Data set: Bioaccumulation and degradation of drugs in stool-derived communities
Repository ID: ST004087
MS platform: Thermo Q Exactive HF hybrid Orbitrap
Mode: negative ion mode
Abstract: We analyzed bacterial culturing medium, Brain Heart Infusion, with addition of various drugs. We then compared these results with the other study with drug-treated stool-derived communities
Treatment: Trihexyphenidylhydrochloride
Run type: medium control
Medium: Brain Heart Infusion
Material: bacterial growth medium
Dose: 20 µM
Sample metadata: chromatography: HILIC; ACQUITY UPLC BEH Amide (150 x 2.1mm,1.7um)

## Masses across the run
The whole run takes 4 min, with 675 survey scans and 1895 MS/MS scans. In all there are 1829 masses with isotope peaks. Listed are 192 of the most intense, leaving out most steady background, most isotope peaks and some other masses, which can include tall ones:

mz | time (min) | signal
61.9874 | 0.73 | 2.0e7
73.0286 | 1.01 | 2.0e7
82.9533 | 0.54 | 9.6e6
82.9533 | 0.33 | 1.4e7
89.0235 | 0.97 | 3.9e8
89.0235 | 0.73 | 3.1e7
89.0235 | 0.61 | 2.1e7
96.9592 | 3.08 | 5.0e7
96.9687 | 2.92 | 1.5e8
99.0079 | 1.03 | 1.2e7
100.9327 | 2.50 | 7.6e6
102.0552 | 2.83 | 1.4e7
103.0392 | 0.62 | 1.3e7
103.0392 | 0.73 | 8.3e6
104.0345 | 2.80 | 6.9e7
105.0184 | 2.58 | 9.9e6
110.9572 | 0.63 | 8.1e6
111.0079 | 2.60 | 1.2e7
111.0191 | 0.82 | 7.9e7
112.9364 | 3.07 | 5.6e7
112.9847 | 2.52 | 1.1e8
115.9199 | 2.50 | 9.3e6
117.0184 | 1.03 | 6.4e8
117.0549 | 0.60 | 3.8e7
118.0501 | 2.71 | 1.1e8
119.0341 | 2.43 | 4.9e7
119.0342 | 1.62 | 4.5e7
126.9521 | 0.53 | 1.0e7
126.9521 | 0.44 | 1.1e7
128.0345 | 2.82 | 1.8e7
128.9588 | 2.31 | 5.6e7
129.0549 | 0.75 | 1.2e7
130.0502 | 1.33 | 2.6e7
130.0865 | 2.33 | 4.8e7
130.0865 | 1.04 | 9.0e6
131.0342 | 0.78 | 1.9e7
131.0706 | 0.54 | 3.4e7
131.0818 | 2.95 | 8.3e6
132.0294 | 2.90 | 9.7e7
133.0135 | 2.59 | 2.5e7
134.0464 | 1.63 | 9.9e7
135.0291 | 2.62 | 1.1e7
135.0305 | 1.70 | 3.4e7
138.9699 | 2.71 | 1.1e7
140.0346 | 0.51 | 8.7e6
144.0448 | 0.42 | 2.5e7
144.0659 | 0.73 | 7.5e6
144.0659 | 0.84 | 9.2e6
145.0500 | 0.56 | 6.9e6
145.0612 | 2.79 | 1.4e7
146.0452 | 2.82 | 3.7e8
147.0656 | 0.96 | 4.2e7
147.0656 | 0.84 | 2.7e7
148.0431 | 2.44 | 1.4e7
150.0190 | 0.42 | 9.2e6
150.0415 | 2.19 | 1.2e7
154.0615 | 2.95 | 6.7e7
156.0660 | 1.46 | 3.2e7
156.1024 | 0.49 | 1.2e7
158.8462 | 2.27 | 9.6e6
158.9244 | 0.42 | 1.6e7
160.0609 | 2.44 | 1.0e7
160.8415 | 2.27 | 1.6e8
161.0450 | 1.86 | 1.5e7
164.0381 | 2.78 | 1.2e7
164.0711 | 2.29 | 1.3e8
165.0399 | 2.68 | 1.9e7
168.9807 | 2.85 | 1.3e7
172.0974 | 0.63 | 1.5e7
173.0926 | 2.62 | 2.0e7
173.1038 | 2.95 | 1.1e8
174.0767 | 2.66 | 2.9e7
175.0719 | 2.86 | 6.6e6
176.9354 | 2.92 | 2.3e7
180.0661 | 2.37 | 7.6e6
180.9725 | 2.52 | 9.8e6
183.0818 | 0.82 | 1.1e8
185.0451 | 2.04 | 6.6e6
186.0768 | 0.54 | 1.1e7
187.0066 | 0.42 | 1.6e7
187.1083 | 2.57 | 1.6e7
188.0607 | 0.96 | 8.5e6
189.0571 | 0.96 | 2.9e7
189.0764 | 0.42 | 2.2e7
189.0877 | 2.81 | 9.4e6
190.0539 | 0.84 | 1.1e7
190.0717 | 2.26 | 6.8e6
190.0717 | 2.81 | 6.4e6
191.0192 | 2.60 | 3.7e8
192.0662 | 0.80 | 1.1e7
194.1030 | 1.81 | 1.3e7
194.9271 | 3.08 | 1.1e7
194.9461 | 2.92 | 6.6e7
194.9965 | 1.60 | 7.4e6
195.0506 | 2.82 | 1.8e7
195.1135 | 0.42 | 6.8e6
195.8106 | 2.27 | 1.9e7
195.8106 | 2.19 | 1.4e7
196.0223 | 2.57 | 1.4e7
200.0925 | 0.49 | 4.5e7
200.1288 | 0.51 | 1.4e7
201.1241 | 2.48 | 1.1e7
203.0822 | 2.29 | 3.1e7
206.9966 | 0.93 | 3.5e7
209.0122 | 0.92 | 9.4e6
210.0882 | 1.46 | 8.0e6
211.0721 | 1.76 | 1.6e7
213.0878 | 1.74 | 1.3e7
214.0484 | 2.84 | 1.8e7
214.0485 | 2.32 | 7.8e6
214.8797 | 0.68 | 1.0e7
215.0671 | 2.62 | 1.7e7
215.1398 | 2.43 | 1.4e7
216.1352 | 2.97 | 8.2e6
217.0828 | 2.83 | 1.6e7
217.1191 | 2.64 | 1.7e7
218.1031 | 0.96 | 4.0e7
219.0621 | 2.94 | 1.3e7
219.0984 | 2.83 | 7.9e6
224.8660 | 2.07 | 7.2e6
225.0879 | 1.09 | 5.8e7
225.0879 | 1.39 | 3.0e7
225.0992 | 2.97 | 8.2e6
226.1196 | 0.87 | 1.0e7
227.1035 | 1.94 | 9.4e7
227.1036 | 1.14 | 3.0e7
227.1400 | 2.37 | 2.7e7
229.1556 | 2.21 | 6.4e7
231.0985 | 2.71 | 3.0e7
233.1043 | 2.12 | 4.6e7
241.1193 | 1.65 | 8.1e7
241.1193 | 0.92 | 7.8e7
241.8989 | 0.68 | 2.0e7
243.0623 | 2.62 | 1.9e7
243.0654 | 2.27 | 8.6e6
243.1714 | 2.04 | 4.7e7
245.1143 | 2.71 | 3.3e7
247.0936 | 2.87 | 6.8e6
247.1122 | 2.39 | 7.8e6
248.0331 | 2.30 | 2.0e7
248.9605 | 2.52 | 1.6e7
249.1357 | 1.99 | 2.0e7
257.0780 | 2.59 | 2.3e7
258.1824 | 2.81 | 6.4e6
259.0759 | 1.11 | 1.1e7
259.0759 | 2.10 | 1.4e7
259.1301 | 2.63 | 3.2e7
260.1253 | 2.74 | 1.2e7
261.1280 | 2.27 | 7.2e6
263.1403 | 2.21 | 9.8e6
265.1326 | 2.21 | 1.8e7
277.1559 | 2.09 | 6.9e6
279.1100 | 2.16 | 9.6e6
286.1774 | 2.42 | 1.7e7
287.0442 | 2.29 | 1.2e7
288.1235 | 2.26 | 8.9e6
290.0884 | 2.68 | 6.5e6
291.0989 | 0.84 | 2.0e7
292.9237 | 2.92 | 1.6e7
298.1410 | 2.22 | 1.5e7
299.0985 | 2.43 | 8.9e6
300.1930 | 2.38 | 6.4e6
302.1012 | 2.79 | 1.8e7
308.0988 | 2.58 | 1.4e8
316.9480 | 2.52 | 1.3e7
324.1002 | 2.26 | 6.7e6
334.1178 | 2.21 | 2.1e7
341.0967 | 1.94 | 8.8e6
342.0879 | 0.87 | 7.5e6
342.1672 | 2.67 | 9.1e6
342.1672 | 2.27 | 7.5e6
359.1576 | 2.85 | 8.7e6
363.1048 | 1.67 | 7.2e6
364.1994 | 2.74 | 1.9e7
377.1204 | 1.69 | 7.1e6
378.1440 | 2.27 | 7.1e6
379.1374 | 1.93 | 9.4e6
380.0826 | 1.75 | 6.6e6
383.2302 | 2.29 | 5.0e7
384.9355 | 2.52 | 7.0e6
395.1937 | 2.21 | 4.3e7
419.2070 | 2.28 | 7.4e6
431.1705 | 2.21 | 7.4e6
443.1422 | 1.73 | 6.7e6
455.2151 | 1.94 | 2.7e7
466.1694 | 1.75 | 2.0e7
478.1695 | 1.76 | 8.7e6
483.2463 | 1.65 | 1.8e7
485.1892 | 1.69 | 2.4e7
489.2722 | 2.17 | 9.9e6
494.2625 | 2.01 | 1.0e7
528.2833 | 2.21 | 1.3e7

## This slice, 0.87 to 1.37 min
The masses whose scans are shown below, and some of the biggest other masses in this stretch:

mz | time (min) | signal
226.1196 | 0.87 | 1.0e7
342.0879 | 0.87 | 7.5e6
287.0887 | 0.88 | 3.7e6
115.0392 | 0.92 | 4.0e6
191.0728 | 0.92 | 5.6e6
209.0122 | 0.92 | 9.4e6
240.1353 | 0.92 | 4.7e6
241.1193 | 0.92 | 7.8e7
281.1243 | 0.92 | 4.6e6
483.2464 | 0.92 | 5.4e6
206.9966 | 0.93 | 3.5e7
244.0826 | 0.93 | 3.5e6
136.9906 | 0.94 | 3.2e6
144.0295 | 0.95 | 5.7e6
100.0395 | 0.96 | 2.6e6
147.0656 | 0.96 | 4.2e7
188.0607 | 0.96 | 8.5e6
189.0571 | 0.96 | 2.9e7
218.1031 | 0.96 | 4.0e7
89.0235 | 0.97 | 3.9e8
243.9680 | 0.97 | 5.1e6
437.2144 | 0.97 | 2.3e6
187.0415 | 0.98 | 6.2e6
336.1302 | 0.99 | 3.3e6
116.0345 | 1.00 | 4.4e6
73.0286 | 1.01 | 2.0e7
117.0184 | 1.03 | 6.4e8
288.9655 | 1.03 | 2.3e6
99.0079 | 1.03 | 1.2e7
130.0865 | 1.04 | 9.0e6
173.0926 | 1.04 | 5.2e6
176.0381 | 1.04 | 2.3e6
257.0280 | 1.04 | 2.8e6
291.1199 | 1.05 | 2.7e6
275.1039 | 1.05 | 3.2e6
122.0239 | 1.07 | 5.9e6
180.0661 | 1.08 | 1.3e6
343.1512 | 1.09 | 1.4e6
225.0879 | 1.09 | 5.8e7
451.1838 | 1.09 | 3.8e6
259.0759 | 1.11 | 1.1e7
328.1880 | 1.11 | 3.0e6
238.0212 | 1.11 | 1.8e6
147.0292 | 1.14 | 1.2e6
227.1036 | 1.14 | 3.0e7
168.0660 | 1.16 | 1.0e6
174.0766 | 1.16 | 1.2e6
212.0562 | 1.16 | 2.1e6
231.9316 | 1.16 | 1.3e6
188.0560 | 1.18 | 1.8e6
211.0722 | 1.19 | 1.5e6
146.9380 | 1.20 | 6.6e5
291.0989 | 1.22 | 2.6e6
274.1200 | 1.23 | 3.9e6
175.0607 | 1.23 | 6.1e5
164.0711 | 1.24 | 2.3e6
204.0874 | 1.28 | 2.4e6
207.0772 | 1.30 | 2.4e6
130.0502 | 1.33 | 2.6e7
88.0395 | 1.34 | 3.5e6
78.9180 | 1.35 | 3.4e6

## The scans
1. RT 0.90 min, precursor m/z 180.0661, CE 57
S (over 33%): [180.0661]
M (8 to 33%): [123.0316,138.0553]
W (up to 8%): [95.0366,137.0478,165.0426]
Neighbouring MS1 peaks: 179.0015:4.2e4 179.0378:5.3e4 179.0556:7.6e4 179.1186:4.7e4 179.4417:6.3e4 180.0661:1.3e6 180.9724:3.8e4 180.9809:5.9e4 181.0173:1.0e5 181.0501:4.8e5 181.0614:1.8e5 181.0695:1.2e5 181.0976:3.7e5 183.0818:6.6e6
Ion formula C9H10NO3-; adduct and structure open.
Peak formulas, by exact mass:
138.0553 C7H8NO2-
180.0661 C9H10NO3- (precursor)

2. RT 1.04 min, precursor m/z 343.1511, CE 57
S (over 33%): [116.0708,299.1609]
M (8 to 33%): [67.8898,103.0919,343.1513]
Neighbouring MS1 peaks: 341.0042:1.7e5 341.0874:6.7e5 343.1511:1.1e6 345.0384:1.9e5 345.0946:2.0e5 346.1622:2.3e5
Tentative composition C20H23O5-.
Peak formulas, by exact mass:
299.1609 C19H23O3-
343.1513 C20H23O5- (precursor)

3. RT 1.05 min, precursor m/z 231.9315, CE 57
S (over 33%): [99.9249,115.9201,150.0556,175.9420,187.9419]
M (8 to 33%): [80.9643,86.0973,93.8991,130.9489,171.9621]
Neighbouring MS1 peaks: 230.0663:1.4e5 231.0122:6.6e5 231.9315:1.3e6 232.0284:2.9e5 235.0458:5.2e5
Likely inorganic or metal-containing ion.

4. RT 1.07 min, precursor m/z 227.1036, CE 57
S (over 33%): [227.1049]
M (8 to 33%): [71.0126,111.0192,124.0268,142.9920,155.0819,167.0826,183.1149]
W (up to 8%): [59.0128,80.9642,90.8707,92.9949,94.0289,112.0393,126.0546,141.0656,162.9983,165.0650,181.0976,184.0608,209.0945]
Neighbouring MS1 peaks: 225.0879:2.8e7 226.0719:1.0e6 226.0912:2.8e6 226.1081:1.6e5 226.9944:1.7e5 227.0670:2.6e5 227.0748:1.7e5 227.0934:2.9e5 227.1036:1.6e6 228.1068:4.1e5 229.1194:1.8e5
Precursor loses CH2O2 to 181.0976, C2H4O2 to 167.0826. No confident formula. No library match.

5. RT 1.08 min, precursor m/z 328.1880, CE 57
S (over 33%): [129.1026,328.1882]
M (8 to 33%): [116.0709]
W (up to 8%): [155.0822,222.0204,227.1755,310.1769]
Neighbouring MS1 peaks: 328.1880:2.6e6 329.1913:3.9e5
Ion formula C15H26N3O5-; adduct and structure open.
Peak formulas, by exact mass:
116.0709 C5H10NO2-
129.1026 C6H13N2O-
155.0822 C7H11N2O2-
227.1755 C12H23N2O2-
310.1769 C15H24N3O4-
328.1882 C15H26N3O5- (precursor)

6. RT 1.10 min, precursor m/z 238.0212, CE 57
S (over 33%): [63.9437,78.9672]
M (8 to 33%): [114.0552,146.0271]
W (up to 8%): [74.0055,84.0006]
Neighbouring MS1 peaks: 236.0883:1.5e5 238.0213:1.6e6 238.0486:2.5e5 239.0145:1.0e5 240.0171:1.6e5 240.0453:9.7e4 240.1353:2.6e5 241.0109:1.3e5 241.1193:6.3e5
Likely formula C7H13NO4S2 ([M-H]-, ion C7H12NO4S2-). Likely class: Carboxylic acids and derivatives.
Peak formulas, by exact mass:
78.9672 CH3S2-
114.0552 C5H8NO2-
146.0271 C5H8NO2S-
Possible structures for C7H13NO4S2 [M-H]- (probability):
CSSCC(NC(=O)C(C)O)C(=O)O (in silico) 0.08
CSSCC(NC(C)C(=O)O)C(=O)O (in silico) 0.07
not listed 0.85

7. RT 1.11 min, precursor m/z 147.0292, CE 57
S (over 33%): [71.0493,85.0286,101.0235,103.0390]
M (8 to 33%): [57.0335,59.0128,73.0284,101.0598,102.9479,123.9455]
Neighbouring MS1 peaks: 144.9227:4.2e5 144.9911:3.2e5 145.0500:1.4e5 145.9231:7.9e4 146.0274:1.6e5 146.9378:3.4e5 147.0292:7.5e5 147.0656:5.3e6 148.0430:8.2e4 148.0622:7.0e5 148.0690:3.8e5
Ion formula C5H7O5-; adduct and structure open.
Peak formulas, by exact mass:
57.0335 C3H5O-
59.0128 C2H3O2-
73.0284 C3H5O2-
85.0286 C4H5O2-
101.0235 C4H5O3-
103.0390 C4H7O3-

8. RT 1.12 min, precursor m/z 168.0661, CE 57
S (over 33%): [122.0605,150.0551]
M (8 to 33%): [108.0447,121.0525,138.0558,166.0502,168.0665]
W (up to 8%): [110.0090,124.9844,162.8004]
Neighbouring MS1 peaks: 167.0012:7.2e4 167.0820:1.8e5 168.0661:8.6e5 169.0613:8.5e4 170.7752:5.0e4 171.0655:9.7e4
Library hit: pyridoxine; C8H11NO3; [M-H]-; Cc1ncc(CO)c(CO)c1O.
Peak formulas, by exact mass:
108.0447 C6H6NO-
122.0605 C7H8NO-
138.0558 C7H8NO2-
150.0551 C8H8NO2-
168.0665 C8H10NO3- (precursor)

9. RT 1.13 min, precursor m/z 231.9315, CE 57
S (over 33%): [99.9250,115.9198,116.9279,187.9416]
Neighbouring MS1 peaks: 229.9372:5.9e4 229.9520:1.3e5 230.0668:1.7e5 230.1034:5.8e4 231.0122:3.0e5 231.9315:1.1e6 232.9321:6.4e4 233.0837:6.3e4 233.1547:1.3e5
Likely inorganic or metal-containing ion.

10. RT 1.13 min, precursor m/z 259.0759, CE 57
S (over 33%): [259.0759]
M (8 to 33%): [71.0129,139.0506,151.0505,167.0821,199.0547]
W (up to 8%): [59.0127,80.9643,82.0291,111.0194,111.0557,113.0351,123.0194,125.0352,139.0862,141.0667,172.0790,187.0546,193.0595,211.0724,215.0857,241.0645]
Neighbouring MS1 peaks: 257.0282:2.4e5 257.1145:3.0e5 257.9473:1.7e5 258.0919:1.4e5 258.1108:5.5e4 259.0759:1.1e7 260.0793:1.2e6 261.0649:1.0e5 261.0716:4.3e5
Ion formula C10H15N2O4S-; adduct and structure open.
Peak formulas, by exact mass:
59.0127 C2H3O2-
71.0129 C3H3O2-
80.9643 HO3S-
82.0291 C4H4NO-
111.0194 C4H3N2O2-
111.0557 C5H7N2O-
113.0351 C4H5N2O2-
123.0194 C5H3N2O2-
125.0352 C5H5N2O2-
139.0506 C6H7N2O2-
139.0862 C7H11N2O-
141.0667 C6H9N2O2-
151.0505 C7H7N2O2-
167.0821 C8H11N2O2-
172.0790 C8H14NOS-
187.0546 C7H11N2O2S-
193.0595 C9H9N2O3-
199.0547 C8H11N2O2S-
211.0724 C9H11N2O4-
215.0857 C9H15N2O2S-
241.0645 C10H13N2O3S-
259.0759 C10H15N2O4S- (precursor)

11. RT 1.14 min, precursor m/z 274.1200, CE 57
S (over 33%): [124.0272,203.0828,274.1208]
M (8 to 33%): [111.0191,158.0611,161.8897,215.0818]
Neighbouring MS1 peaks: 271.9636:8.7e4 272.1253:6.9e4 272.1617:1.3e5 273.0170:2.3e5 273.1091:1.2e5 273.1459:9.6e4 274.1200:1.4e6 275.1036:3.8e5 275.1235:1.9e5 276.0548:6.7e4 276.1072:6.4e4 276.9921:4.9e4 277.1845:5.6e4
Likely Cyclo(S-Phe-S-Gln), NC(=O)CCC1NC(=O)C(Cc2ccccc2)NC1=O or a close isomer (C14H17N3O3, [M-H]-).
Peak formulas, by exact mass:
111.0191 C4H3N2O2-
158.0611 C10H8NO-
203.0828 C11H11N2O2-
215.0818 C12H11N2O2-
274.1208 C14H16N3O3- (precursor)

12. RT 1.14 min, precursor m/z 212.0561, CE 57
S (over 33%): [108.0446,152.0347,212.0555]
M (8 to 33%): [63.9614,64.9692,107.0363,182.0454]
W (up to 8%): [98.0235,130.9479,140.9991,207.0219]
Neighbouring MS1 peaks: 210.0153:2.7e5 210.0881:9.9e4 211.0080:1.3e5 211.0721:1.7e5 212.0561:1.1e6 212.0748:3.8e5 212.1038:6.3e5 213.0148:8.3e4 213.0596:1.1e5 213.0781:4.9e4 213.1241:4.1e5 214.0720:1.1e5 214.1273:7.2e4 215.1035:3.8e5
Ion formula C9H10NO5-; adduct and structure open.
Peak formulas, by exact mass:
98.0235 C4H4NO2-
108.0446 C6H6NO-
152.0347 C7H6NO3-
182.0454 C8H8NO4-
212.0555 C9H10NO5- (precursor)

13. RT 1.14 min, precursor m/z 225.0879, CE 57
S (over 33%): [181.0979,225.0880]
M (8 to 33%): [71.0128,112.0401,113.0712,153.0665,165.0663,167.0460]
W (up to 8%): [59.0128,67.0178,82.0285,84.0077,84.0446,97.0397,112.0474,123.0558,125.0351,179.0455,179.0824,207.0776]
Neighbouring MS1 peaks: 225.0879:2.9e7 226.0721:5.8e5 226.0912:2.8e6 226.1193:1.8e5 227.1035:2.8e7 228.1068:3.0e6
Ion formula C10H13N2O4-; adduct and structure open.
Peak formulas, by exact mass:
59.0128 C2H3O2-
67.0178 C4H3O-
71.0128 C3H3O2-
82.0285 C4H4NO-
84.0077 C3H2NO2-
84.0446 C4H6NO-
97.0397 C4H5N2O-
112.0401 C5H6NO2-
113.0712 C5H9N2O-
123.0558 C6H7N2O-
125.0351 C5H5N2O2-
153.0665 C7H9N2O2-
165.0663 C8H9N2O2-
167.0460 C7H7N2O3-
179.0455 C8H7N2O3-
179.0824 C9H11N2O2-
181.0979 C9H13N2O2-
207.0776 C10H11N2O3-
225.0880 C10H13N2O4- (precursor)

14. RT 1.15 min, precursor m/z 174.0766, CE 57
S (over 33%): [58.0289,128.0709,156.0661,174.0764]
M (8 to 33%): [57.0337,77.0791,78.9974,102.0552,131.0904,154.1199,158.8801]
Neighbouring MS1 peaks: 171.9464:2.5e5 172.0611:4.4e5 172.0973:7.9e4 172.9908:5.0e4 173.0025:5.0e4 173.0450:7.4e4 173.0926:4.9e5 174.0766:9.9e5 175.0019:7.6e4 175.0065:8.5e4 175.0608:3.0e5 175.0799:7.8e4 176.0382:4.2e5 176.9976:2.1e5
Ion formula C7H12NO4-; adduct and structure open.
Peak formulas, by exact mass:
57.0337 C3H5O-
58.0289 C2H4NO-
102.0552 C4H8NO2-
128.0709 C6H10NO2-
156.0661 C7H10NO3-
174.0764 C7H12NO4- (precursor)

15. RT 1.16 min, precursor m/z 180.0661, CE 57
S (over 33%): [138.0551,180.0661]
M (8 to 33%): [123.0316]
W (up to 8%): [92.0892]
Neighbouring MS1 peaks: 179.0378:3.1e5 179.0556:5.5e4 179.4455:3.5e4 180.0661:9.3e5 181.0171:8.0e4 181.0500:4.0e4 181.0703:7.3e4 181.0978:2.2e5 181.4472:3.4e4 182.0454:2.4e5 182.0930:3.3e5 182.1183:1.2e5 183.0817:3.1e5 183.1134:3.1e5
Likely formula C9H11NO3 ([M-H]-, ion C9H10NO3-).
Peak formulas, by exact mass:
138.0551 C7H8NO2-
180.0661 C9H10NO3- (precursor)
Possible structures for C9H11NO3 [M-H]- (probability):
N-(2-hydroxy-4-methoxyphenyl)acetamide, COc1ccc(NC(C)=O)c(O)c1 0.10
N-(2,5-dihydroxyphenyl)-N-methylacetamide, CC(=O)N(C)c1cc(O)ccc1O 0.06
not listed 0.84

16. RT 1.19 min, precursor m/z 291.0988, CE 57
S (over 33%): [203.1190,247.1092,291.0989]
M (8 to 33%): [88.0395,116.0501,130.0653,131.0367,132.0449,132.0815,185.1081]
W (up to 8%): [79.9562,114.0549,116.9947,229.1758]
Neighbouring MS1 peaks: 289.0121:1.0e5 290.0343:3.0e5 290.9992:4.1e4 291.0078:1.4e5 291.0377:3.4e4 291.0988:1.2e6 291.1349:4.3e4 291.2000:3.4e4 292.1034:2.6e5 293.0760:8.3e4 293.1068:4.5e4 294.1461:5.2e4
Tentative composition C14H15N2O5-.
Peak formulas, by exact mass:
88.0395 C3H6NO2-
114.0549 C5H8NO2-
116.0501 C8H6N-
116.9947 C2HN2O4-
130.0653 C9H8N-
132.0449 C8H6NO-
132.0815 C9H10N-
185.1081 C12H13N2-
203.1190 C12H15N2O-
247.1092 C13H15N2O3-
291.0989 C14H15N2O5- (precursor)

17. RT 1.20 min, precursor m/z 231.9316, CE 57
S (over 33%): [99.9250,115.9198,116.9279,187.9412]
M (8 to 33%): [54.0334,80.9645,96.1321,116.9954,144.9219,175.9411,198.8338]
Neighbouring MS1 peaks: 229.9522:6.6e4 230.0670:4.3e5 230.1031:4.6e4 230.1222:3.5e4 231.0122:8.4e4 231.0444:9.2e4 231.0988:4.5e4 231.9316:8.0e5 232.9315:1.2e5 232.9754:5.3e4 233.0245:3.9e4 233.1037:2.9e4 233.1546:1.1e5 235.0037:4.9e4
Likely inorganic or metal-containing ion.

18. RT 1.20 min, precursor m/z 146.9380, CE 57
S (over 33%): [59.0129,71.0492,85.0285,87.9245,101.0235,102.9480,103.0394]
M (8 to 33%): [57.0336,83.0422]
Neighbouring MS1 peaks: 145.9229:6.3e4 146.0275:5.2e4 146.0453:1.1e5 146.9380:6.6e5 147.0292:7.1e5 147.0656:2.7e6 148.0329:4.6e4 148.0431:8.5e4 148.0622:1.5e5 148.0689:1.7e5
Precursor loses CO2 to 102.9480. No confident formula. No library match. The spectrum may be mixed.

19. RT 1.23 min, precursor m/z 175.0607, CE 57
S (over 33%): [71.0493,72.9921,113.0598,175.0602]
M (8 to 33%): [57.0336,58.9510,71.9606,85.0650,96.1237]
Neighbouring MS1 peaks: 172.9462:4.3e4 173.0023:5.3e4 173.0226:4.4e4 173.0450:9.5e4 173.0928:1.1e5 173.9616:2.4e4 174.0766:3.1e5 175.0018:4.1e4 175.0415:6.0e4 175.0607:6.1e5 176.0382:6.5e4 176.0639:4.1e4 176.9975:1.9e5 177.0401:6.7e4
Ion formula C7H11O5-; adduct and structure open.
Peak formulas, by exact mass:
57.0336 C3H5O-
71.0493 C4H7O-
72.9921 C2HO3-
85.0650 C5H9O-
113.0598 C6H9O2-
175.0602 C7H11O5- (precursor)

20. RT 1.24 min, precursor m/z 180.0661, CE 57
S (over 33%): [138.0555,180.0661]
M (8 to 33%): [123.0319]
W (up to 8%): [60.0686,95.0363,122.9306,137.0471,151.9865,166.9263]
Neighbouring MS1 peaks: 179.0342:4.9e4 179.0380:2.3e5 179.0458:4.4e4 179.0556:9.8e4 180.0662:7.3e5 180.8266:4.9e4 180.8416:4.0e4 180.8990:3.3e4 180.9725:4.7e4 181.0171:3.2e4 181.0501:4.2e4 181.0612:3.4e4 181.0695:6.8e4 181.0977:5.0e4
Ion formula C9H10NO3-; adduct and structure open.
Peak formulas, by exact mass:
138.0555 C7H8NO2-
180.0661 C9H10NO3- (precursor)

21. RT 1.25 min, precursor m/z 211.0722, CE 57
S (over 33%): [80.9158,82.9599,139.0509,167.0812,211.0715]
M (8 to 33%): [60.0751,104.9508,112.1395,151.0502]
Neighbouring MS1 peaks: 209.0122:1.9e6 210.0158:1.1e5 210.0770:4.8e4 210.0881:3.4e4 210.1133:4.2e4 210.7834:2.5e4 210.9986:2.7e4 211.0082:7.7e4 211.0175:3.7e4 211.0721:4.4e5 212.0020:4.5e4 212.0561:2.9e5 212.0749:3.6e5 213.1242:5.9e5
Precursor loses CO2 to 167.0812, C2H4O2 to 151.0502. No confident formula. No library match.

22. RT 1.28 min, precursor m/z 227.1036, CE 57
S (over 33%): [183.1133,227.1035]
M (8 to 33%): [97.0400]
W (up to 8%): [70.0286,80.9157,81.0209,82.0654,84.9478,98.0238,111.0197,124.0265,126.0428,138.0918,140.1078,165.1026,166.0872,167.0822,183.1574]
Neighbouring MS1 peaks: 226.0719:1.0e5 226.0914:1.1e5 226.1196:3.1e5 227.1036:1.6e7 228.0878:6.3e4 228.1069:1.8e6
Ion formula C10H15N2O4-; adduct and structure open. Likely class: Carboxylic acids and derivatives. May be an in-source fragment.
Peak formulas, by exact mass:
70.0286 C3H4NO-
97.0400 C4H5N2O-
138.0918 C8H12NO-
183.1133 C9H15N2O2-
227.1035 C10H15N2O4- (precursor)

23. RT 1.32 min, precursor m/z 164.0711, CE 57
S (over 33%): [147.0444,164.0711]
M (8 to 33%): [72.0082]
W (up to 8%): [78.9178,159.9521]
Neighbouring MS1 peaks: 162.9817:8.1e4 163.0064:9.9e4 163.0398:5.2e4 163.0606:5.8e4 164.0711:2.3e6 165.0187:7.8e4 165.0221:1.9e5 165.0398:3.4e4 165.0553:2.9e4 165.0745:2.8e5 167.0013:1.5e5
Likely formula C9H11NO2 ([M-H]-, ion C9H10NO2-).
Peak formulas, by exact mass:
72.0082 C2H2NO2-
147.0444 C9H7O2-
164.0711 C9H10NO2- (precursor)
Possible structures for C9H11NO2 [M-H]- (probability):
Phenylalanine, NC(Cc1ccccc1)C(=O)O 0.38
not listed 0.62

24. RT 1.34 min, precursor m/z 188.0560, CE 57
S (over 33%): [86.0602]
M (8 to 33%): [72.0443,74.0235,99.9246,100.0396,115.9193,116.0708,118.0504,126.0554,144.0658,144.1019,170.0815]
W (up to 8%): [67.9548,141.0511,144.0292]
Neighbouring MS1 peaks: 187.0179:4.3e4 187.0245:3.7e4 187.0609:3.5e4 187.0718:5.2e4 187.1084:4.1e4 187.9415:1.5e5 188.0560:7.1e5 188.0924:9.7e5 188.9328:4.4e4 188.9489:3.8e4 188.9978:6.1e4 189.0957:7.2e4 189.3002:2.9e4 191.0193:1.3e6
Ion formula C7H10NO5-; adduct and structure open.
Peak formulas, by exact mass:
72.0443 C3H6NO-
74.0235 C2H4NO2-
86.0602 C4H8NO-
100.0396 C4H6NO2-
116.0708 C5H10NO2-
118.0504 C4H8NO3-
126.0554 C6H8NO2-
144.0292 C5H6NO4-
144.0658 C6H10NO3-

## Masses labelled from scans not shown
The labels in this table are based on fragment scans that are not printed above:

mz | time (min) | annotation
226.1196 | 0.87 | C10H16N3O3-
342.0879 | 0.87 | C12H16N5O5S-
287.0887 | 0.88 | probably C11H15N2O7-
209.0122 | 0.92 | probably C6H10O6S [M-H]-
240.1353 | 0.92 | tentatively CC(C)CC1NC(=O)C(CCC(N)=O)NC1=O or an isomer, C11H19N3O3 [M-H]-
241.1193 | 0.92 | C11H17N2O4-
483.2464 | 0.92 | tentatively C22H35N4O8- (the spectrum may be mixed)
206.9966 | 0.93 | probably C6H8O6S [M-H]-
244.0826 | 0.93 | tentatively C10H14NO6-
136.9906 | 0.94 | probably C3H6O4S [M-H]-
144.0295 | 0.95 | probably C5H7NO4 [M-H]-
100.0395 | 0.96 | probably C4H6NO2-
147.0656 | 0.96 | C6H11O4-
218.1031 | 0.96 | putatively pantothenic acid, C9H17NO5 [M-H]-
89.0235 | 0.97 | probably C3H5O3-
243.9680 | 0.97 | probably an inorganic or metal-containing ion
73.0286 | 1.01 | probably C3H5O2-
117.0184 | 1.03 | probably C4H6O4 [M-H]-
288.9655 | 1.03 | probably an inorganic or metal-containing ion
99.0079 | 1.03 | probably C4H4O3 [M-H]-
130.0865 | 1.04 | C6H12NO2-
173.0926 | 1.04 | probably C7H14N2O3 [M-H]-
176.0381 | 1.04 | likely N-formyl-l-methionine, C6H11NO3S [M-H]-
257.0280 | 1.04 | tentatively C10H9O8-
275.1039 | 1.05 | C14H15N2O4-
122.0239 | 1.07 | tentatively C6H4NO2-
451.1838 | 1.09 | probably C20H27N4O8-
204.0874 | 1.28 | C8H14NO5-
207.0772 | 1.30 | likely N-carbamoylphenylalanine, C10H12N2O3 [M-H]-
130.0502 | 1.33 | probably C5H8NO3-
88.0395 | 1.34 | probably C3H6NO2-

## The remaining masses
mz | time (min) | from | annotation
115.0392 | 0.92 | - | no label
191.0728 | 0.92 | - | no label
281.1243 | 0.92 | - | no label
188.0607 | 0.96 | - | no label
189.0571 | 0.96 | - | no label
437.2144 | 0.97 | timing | probably [2M-H]- of the molecule that gives 218.1031 (putatively pantothenic acid)
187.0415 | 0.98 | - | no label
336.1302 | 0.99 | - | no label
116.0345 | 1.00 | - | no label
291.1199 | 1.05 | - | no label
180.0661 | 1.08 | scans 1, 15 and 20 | probably C9H11NO3 [M-H]-
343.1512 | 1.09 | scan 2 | tentatively C20H23O5-
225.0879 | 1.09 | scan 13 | C10H13N2O4-
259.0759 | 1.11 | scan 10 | C10H15N2O4S-
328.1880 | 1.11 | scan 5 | C15H26N3O5-
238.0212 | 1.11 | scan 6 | probably C7H13NO4S2 [M-H]-
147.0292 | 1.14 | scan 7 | C5H7O5-
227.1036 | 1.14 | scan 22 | C10H15N2O4-
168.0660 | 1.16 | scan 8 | putatively pyridoxine, C8H11NO3 [M-H]-
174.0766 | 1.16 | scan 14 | C7H12NO4-
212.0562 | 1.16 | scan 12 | C9H10NO5-
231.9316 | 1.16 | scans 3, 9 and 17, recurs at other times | probably an inorganic or metal-containing ion (perhaps background, or a peak's tail)
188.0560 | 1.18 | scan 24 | C7H10NO5-
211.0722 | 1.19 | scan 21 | no label
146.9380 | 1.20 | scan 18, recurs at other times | no label (perhaps background, or a peak's tail)
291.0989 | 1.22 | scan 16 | tentatively C14H15N2O5-
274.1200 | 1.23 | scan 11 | likely Cyclo(S-Phe-S-Gln) or an isomer, C14H17N3O3 [M-H]-
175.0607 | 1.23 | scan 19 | C7H11O5-
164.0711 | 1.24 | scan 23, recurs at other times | probably C9H11NO2 [M-H]- (perhaps background, or a peak's tail)
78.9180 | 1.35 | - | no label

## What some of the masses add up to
- At 0.96 min, 2 masses probably come from one molecule, putatively pantothenic acid (C9H17NO5): 218.1031 [M-H]- and 437.2144 [2M-H]-.